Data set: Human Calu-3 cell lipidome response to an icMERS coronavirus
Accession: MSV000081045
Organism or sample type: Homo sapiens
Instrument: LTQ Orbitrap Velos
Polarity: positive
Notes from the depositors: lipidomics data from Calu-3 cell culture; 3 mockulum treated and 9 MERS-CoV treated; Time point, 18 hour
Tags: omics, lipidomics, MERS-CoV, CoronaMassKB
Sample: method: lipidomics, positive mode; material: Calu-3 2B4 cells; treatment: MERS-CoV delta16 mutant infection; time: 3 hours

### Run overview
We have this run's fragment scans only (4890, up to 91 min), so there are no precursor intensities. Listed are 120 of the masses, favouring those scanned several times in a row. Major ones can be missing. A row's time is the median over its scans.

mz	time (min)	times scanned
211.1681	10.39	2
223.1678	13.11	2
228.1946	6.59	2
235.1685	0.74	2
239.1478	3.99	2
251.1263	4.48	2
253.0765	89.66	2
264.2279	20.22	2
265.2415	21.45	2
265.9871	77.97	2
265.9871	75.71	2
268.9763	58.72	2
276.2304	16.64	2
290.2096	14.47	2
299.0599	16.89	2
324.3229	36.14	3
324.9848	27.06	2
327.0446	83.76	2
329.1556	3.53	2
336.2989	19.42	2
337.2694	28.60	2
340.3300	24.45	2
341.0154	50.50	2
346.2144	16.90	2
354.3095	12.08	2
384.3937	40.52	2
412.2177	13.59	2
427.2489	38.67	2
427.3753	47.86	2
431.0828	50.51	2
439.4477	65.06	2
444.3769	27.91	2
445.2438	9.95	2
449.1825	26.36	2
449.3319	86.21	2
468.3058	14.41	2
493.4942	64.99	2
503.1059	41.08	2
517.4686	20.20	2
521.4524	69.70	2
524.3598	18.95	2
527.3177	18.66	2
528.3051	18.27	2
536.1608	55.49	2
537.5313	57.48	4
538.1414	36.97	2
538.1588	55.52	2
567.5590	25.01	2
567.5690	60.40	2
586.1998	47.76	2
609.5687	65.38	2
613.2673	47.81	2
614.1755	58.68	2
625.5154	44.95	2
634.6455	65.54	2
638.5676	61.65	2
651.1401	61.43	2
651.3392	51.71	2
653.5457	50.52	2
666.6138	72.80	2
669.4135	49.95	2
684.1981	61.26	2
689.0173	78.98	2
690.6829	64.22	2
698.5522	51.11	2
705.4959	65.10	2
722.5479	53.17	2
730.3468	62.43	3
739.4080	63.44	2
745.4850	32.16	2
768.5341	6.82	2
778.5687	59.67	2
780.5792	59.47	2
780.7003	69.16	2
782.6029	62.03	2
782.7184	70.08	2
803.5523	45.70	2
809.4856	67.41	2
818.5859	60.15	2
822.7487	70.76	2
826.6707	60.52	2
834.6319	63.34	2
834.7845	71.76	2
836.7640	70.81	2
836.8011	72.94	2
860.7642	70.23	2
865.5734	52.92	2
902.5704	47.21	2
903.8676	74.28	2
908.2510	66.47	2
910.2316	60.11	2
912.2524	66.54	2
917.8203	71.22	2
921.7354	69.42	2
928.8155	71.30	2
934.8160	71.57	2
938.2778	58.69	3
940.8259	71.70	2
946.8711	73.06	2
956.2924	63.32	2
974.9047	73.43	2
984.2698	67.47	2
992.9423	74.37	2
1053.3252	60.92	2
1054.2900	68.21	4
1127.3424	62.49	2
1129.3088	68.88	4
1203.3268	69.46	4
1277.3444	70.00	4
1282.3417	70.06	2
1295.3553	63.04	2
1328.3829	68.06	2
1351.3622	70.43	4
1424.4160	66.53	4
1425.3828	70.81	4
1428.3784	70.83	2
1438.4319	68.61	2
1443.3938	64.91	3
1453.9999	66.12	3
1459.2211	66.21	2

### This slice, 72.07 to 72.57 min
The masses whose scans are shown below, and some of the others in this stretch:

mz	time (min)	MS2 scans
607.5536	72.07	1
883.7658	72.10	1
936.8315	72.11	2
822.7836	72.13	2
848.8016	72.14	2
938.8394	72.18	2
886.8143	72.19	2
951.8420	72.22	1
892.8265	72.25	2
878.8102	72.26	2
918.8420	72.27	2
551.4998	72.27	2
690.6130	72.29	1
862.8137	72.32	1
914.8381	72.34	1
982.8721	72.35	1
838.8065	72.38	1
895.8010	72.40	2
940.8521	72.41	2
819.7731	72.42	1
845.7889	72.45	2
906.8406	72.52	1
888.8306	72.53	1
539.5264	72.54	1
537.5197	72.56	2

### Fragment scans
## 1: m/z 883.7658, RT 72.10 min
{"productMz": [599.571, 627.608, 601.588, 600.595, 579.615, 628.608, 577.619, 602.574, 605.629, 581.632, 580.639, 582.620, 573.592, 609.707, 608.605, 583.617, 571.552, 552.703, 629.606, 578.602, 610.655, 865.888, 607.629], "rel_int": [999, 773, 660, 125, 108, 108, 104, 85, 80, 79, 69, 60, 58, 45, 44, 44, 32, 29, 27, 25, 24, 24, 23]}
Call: C55H104NaO6+; most likely C55H104O6 as [M+Na]+. No structure assigned. Class: Glycerolipids. This scan alone may not settle the call.
Peak formulas, by exact mass:
- 573.592 = C38H78NaO+
- 583.617 = C42H79+
- 599.571 = C39H76NaO2+
- 627.608 = C43H79O2+

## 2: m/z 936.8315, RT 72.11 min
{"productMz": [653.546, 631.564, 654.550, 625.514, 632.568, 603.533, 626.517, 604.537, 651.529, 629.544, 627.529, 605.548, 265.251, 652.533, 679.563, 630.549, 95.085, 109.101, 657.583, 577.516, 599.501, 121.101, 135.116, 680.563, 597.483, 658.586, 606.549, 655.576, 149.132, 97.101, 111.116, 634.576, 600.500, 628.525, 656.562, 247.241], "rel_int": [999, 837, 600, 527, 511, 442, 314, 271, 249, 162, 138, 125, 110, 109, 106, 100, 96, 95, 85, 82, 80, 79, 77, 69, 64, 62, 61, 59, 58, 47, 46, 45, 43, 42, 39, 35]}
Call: Ion formula probably C61H110NO5+.
Peak formulas, by exact mass:
- 95.085 = C7H11+
- 97.101 = C7H13+
- 109.101 = C8H13+
- 111.116 = C8H15+
- 121.101 = C9H13+
- 135.116 = C10H15+
- 149.132 = C11H17+
- 265.251 = C18H33O+
- 577.516 = C37H69O4+
- 597.483 = C39H65O4+
- 599.501 = C39H67O4+
- 603.533 = C39H71O4+
- 605.548 = C39H73O4+
- 625.514 = C41H69O4+
- 628.525 = C40H70NO4+
- 631.564 = C41H75O4+
- 634.576 = C40H76NO4+
- 653.546 = C43H73O4+
- 679.563 = C45H75O4+

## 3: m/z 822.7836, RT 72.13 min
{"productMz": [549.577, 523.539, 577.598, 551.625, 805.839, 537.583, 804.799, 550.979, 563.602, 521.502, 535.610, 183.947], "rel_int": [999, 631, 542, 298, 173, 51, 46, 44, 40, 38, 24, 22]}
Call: Ion formula probably C52H104NO5+. This scan alone may not settle the call.

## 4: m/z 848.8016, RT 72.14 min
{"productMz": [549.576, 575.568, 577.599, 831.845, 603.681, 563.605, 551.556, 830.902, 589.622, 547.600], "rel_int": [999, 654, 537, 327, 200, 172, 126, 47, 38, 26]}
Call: Ion formula probably C54H106NO5+. This scan alone may not settle the call.

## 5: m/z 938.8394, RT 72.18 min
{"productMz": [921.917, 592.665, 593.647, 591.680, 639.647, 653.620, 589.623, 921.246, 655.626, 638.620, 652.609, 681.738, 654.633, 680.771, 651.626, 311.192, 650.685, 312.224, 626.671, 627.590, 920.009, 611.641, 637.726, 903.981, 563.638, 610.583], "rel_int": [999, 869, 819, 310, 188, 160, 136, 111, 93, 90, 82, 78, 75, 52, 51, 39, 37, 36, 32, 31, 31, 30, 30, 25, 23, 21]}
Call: Ion formula probably C61H110NO5+. What was isolated is the M+2 isotope of that ion.

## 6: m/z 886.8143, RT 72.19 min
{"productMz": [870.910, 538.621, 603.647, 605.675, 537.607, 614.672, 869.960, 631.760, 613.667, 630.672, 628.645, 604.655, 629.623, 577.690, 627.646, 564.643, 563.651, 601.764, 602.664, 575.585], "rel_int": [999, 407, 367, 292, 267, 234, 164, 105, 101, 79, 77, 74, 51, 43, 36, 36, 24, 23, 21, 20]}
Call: Ion formula probably C57H108NO5+. This scan alone may not settle the call.

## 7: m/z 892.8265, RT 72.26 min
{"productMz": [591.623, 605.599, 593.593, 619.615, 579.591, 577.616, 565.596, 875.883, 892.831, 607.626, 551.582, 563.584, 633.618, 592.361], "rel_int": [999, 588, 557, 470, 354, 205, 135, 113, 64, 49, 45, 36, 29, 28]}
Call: The ion is C56H110NO6+. This scan alone may not settle the call.

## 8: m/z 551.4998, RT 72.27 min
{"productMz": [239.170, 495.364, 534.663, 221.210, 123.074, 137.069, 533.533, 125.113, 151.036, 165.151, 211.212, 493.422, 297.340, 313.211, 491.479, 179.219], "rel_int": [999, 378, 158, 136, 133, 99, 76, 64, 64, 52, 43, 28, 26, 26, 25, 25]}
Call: The ion is C35H67O4+. This scan alone may not settle the call.

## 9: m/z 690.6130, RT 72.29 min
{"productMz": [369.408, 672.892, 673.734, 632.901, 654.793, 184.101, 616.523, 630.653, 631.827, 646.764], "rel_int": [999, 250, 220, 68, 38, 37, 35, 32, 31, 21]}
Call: Tentatively the lipid CE 20:4 (C47H76O2, [M+NH4]+). This scan alone may not settle the call.
Peak formulas, by exact mass:
- 369.408 = C25H53O+

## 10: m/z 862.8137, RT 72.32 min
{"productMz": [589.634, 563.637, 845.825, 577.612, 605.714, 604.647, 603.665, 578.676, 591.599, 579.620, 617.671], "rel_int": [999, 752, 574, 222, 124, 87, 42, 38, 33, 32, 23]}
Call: Ion formula probably C55H108NO5+. This scan alone may not settle the call.

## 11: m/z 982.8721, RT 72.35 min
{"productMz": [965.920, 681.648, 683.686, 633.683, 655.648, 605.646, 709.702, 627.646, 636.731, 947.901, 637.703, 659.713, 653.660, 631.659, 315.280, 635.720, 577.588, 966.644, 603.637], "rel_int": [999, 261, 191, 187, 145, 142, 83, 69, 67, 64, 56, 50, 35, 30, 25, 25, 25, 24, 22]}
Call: Ion formula probably C63H116NO6+. Much of the strong signal is not assigned to this ion.

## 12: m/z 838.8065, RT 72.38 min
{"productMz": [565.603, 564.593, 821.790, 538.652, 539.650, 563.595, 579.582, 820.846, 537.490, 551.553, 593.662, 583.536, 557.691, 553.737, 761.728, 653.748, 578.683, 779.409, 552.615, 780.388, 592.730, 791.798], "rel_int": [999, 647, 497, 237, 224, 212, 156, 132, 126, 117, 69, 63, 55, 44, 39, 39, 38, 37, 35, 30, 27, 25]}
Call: Ion formula probably C53H106NO5+. What was isolated is the M+2 isotope of that ion.

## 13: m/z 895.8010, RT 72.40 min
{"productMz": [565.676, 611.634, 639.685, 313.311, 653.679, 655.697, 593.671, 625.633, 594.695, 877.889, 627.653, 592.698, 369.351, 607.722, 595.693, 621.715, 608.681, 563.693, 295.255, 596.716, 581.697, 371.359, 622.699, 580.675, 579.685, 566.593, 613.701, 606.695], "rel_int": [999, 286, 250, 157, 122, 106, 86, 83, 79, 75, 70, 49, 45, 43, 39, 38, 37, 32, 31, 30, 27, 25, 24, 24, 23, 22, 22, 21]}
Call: The ion is C59H107O5+. This scan alone may not settle the call.

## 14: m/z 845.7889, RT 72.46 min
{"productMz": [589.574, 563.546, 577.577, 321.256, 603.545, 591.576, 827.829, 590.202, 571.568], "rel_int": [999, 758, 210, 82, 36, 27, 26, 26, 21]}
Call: Ion formula probably C55H105O5+. This scan alone may not settle the call.

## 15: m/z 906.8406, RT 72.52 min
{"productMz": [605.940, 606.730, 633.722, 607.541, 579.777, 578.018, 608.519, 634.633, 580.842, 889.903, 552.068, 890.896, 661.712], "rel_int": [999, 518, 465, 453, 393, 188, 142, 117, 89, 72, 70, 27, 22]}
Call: Ion formula probably C57H112NO6+. Much of the strong signal is not assigned to this ion.

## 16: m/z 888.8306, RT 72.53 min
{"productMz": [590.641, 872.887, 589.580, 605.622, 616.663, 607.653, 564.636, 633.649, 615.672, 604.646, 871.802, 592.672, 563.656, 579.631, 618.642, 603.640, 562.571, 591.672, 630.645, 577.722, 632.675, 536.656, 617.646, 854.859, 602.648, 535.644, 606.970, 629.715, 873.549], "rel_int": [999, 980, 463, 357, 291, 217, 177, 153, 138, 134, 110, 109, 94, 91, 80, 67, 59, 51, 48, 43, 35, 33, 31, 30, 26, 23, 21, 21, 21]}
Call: Ion formula probably C57H110NO5+.

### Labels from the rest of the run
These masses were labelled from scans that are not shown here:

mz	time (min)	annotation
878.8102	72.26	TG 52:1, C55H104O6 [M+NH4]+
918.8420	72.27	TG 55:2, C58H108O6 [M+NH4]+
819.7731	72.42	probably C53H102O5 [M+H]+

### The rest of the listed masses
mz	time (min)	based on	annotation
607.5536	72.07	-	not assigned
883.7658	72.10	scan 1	probably C55H104O6 [M+Na]+
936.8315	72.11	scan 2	tentatively C61H110NO5+
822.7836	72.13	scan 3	tentatively C52H104NO5+
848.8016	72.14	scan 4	tentatively C54H106NO5+
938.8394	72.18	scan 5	perhaps an isotope peak of C61H110NO5+
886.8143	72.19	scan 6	tentatively C57H108NO5+
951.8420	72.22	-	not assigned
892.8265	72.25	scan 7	probably C56H110NO6+
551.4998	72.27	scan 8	probably C35H67O4+
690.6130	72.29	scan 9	tentatively CE 20:4, C47H76O2 [M+NH4]+
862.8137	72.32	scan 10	tentatively C55H108NO5+
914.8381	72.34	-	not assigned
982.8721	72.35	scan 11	tentatively C63H116NO6+ (the spectrum may be mixed)
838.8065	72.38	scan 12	perhaps an isotope peak of C53H106NO5+
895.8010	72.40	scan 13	probably C59H107O5+
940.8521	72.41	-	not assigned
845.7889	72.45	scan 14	tentatively C55H105O5+
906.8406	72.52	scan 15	tentatively C57H112NO6+ (the spectrum may be mixed)
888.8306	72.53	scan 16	tentatively C57H110NO5+
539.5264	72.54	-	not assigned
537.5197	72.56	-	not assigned